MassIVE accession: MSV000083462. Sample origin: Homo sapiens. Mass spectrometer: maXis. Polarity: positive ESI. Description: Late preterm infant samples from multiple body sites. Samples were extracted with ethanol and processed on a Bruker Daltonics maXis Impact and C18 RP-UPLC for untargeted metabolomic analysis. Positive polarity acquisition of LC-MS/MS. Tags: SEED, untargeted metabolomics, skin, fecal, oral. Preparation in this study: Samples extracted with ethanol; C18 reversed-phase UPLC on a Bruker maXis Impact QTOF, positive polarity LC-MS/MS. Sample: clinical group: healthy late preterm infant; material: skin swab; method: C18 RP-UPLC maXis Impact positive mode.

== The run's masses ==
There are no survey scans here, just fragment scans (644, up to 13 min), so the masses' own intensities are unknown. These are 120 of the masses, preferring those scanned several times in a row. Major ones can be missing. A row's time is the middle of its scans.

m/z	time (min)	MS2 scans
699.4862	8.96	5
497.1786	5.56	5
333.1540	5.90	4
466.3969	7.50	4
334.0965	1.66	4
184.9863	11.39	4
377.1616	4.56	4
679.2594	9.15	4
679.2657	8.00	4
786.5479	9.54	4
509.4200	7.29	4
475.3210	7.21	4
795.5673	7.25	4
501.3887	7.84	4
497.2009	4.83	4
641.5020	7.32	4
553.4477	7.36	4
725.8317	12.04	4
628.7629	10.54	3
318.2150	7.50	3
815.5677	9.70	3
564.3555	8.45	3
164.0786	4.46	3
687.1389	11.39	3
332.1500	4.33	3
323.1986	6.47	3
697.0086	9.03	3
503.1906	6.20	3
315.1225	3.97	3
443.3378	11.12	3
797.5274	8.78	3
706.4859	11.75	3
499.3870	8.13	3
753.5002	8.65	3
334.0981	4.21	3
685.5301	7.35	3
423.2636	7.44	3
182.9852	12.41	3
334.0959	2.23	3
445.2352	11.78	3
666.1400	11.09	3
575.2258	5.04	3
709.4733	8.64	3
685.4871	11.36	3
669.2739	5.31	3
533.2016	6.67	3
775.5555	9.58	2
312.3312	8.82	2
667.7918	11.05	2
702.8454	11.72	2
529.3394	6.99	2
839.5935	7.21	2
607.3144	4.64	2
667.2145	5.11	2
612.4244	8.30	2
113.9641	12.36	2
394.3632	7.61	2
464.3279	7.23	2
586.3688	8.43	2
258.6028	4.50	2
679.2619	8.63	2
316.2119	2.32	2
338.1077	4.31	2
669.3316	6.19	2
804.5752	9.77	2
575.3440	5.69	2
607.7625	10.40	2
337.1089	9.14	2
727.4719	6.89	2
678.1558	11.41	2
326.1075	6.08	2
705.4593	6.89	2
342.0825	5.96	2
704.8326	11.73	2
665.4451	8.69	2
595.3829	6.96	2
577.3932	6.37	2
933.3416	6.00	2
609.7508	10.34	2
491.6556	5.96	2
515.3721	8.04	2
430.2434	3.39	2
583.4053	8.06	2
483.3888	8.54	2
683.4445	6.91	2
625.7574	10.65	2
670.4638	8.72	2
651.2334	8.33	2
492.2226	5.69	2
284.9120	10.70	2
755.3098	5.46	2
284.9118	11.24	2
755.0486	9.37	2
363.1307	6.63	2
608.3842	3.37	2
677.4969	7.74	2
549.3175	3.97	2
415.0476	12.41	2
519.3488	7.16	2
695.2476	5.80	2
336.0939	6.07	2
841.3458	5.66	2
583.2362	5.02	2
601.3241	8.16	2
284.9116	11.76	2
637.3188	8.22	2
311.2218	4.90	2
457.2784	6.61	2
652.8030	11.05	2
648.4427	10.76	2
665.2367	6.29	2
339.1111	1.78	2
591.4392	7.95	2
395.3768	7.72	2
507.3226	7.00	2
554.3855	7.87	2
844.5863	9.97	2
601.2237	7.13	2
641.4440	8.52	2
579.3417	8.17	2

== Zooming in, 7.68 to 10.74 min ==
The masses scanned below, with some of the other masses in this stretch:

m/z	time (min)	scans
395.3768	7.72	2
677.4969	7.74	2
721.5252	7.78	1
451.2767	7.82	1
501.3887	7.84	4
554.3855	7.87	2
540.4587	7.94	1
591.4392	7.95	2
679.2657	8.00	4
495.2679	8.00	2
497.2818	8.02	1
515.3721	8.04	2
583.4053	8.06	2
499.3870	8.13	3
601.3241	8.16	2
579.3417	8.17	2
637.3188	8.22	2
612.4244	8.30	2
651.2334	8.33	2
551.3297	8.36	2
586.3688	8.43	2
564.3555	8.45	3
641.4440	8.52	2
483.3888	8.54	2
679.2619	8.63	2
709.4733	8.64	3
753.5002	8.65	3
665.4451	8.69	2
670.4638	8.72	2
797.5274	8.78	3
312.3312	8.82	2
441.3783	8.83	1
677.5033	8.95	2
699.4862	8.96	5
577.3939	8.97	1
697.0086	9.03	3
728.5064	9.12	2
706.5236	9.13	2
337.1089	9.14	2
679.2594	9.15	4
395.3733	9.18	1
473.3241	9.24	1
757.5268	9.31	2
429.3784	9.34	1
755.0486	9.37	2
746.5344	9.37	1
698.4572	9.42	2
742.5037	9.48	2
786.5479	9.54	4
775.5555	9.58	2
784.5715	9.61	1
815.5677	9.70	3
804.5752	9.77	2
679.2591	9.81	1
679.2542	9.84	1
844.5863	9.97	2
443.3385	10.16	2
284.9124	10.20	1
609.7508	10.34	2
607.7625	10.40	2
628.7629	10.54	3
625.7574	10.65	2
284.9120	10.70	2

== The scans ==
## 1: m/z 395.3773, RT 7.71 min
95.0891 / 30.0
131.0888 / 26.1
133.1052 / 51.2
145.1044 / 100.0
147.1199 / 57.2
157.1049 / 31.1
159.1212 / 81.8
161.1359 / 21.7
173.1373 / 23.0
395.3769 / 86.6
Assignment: No confident match or formula.

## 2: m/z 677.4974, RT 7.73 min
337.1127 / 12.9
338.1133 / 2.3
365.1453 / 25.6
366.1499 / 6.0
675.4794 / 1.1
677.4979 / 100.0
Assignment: Ion formula probably C40H69O8+. This ion alone may not settle the call.

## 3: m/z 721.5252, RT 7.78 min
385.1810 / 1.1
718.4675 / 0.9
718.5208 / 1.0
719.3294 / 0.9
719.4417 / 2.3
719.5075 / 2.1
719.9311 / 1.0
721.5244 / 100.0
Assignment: Ion formula probably C40H74NaO9+. This ion alone may not settle the call.

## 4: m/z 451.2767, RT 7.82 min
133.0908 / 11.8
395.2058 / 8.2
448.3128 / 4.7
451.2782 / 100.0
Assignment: Ion formula probably C27H40NaO4+. This ion alone may not settle the call.

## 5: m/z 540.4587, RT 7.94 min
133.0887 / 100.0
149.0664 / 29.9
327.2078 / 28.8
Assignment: Ion formula probably C32H62NO5+. This scan alone may not settle the call.

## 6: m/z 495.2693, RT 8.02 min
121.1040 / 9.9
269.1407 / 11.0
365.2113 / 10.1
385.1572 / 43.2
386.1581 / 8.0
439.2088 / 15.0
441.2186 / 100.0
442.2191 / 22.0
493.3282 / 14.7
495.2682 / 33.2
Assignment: Tentatively tris(4-tert-butylphenyl) phosphate, CC(C)(C)c1ccc(OP(=O)(Oc2ccc(C(C)(C)C)cc2)Oc2ccc(C(C)(C)C)cc2)cc1 (C30H39O4P, [M+H]+). Likely class: Organic phosphoric acids and derivatives. This scan alone may not settle the call.
Ranked candidates for C30H39O4P [M+H]+: tris(4-tert-butylphenyl) phosphate, CC(C)(C)c1ccc(OP(=O)(Oc2ccc(C(C)(C)C)cc2)Oc2ccc(C(C)(C)C)cc2)cc1: 0.53; Tris(tert-butylphenyl) phosphate, CC(C)(C)c1ccccc1OP(=O)(Oc1ccccc1C(C)(C)C)Oc1ccccc1C(C)(C)C: 0.03; tris(3-tert-butylphenyl) phosphate, CC(C)(C)c1cccc(OP(=O)(Oc2cccc(C(C)(C)C)c2)Oc2cccc(C(C)(C)C)c2)c1: 0.03; not listed: 0.41
Assigned peaks: m/z 385.1572 C22H26O4P+ loss of C8H14; m/z 439.2088 C26H32O4P+ loss of C4H8; m/z 441.2186 C26H34O4P+ loss of C4H6; m/z 495.2682 C30H40O4P+ precursor

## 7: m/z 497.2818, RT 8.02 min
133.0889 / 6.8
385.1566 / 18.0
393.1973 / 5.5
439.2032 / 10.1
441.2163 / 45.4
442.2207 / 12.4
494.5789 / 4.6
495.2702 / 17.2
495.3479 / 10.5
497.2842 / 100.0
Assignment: C28H43NaO4P+; most likely C28H43O4P as [M+Na]+. No structure assigned. This ion alone may not settle the call.
Assigned peaks: m/z 385.1566 C20H27NaO4P+ loss of C8H16; m/z 439.2032 C24H33NaO4P+ loss of C4H10; m/z 441.2163 C24H35NaO4P+ loss of C4H8; m/z 497.2842 C28H43NaO4P+ precursor

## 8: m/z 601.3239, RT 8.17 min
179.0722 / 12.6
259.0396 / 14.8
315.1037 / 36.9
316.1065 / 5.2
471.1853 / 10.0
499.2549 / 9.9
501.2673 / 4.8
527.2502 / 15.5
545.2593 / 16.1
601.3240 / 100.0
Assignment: Candidate ion formulas, none certain: C30H49O12+ 0.31. Precursor loses C4H8 to 545.2593.

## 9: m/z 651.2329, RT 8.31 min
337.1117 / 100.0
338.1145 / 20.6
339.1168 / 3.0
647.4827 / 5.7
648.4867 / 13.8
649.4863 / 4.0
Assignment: Candidate ion formulas, none certain: C31H39O15+ 0.14.

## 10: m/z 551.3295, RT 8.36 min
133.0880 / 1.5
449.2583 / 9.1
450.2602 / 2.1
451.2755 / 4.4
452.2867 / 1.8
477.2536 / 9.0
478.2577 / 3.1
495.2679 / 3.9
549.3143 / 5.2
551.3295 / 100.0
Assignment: Ion formula probably C33H44FN2O4+. This scan alone may not settle the call.
Ranked candidates for C33H43FN2O4 [M+H]+: Cc1nc2c(cc(C3CCC(C)(C)CC3)n2C)c(-c2cc(F)c3c(c2C)CCCO3)c1C(OC(C)(C)C)C(=O)O: 0.27; not listed: 0.73
Assigned peaks: m/z 477.2536 C29H34FN2O3+ loss of C4H10O; m/z 495.2679 C29H36FN2O4+ loss of C4H8; m/z 551.3295 C33H44FN2O4+ precursor

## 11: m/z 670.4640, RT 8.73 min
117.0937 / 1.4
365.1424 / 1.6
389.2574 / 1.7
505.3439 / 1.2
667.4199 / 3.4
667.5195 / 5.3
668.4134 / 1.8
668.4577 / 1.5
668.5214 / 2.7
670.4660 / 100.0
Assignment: Ion formula probably C38H65NNaO7+. This ion alone may not settle the call.

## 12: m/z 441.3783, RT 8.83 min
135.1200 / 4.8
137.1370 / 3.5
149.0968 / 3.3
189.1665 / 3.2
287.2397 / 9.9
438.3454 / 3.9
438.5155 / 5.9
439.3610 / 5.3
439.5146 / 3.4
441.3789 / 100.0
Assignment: Ion formula probably C30H49O2+. This scan alone may not settle the call.

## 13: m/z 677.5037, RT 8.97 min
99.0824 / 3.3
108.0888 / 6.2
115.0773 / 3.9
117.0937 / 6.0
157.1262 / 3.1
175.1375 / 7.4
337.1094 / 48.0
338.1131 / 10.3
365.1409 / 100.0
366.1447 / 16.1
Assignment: Ion formula probably C37H70N2NaO7+. This scan alone may not settle the call.

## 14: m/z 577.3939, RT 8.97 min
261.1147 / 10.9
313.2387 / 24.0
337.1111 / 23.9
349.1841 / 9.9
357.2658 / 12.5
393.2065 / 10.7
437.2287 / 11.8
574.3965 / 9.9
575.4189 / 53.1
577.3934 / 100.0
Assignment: Ion formula probably C28H58NaO10+.

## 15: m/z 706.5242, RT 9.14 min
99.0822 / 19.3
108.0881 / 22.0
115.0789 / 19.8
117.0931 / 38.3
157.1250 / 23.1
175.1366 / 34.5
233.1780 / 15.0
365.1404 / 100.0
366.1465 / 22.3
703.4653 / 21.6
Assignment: By mass alone: 117.0931 C6H13O2+.

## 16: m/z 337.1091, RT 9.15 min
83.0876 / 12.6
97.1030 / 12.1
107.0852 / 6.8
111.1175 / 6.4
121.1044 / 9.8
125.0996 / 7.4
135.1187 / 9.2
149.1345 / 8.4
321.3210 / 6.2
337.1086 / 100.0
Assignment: Ion formula probably C18H18NaO5+. This scan alone may not settle the call.

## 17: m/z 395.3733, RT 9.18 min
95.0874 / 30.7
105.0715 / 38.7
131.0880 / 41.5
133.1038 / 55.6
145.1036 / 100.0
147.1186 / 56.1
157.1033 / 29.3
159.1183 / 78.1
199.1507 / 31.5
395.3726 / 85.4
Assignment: By mass alone: 95.0874 C7H11+.

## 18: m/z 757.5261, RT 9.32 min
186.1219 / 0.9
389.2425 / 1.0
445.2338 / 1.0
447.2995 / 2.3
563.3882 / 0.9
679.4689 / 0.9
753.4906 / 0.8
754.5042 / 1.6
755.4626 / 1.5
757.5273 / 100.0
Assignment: Ion formula probably C42H75N2NaO6P+. This ion alone may not settle the call.

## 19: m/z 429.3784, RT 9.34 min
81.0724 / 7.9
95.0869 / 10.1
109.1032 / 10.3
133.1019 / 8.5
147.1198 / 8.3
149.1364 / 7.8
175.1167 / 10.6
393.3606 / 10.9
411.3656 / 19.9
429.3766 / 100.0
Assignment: Composition C29H49O2+; not identified further. This scan alone may not settle the call.
Assigned peaks: m/z 95.0869 C7H11+; m/z 109.1032 C8H13+; m/z 133.1019 C10H13+; m/z 411.3656 C29H47O+ loss of H2O; m/z 429.3766 C29H49O2+ precursor

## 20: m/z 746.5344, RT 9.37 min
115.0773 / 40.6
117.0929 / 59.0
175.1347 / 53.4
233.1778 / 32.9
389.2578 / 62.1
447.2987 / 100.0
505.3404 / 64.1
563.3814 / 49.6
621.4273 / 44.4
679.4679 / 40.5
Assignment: By mass alone: 117.0929 C6H13O2+, 115.0773 C6H11O2+.

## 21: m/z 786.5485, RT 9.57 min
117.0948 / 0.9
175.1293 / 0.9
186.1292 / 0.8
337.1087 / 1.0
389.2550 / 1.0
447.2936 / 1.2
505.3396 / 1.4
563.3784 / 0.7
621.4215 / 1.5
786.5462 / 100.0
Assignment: Ion formula probably C44H78NNaO7P+. This ion alone may not settle the call.

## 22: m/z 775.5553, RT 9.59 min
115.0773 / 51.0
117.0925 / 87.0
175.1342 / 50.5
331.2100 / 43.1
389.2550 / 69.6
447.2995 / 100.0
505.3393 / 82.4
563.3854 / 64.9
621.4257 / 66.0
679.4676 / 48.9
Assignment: By mass alone: 115.0773 C6H11O2+.

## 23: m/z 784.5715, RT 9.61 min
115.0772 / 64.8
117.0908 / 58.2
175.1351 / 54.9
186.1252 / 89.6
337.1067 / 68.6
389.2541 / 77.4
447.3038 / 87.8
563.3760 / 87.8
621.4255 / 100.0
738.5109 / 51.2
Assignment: Tentatively arachidonoyl monothiophosphatidylcholine, CCCCCC=CCC=CCC=CCC=CCCCC(=O)SC(COCCCCCCCCCCCCCCCC)COP(=O)(O)OCC[N+](C)(C)C or a related isomer (C44H83NO6PS, [M]+). This scan alone may not settle the call.
Ranked candidates for C44H83NO6PS [M]+: arachidonoyl monothiophosphatidylcholine, CCCCCC=CCC=CCC=CCC=CCCCC(=O)SC(COCCCCCCCCCCCCCCCC)COP(=O)(O)OCC[N+](C)(C)C: 0.31; not listed: 0.69
Assigned peaks: m/z 115.0772 C6H11O2+; m/z 117.0908 C6H13O2+; m/z 389.2541 C24H37O2S+

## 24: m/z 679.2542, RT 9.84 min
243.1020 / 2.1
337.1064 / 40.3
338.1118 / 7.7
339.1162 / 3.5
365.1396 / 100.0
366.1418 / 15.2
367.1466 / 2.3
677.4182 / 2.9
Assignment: Candidate ion formulas, none certain: C40H39O10+ 0.13.

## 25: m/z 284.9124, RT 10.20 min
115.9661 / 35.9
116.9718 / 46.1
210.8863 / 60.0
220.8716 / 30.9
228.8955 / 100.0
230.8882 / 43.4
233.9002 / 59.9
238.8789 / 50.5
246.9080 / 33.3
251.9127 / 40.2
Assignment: Reads as inorganic or metal-containing ion.

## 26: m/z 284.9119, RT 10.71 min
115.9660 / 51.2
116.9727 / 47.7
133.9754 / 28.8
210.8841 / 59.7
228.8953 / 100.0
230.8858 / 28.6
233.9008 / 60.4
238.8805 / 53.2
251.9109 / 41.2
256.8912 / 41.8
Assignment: Reads as inorganic or metal-containing ion.

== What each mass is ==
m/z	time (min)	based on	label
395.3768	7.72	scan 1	unknown
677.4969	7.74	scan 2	tentatively C40H69O8+
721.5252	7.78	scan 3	tentatively C40H74NaO9+
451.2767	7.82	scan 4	tentatively C27H40NaO4+
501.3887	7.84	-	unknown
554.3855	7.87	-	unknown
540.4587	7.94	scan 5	tentatively C32H62NO5+
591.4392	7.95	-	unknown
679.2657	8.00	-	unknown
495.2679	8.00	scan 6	tentatively tris(4-tert-butylphenyl) phosphate, C30H39O4P [M+H]+, usually a lab contaminant
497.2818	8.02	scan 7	probably C28H43O4P [M+Na]+
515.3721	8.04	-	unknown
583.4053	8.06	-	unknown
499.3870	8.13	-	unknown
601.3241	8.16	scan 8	unknown
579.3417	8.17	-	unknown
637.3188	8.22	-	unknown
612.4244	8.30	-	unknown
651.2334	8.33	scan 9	unknown
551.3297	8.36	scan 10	tentatively C33H44FN2O4+
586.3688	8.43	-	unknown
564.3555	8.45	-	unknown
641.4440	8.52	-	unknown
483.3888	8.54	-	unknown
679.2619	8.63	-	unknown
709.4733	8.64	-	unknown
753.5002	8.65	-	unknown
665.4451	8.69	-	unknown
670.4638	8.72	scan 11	tentatively C38H65NNaO7+
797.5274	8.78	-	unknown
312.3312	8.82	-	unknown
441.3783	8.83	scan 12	tentatively C30H49O2+
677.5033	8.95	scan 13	tentatively C37H70N2NaO7+
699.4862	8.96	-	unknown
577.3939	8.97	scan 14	tentatively C28H58NaO10+
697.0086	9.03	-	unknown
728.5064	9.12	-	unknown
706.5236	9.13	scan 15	unknown
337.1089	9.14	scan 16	tentatively C18H18NaO5+
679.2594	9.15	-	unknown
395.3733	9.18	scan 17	unknown
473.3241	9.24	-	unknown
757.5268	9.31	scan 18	tentatively C42H75N2NaO6P+
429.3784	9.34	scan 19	probably C29H49O2+
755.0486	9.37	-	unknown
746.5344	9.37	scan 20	unknown
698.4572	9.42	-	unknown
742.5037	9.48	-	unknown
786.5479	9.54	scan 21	tentatively C44H78NNaO7P+
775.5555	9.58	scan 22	unknown
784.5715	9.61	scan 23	tentatively arachidonoyl monothiophosphatidylcholine or an isomer, C44H83NO6PS [M]+
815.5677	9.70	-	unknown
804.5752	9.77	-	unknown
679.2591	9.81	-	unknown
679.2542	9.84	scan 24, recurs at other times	unknown (perhaps background, or a peak's tail)
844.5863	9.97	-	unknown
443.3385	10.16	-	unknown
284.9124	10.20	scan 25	probably an inorganic or metal-containing ion
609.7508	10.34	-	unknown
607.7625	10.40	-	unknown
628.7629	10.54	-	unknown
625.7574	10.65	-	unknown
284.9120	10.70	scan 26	probably an inorganic or metal-containing ion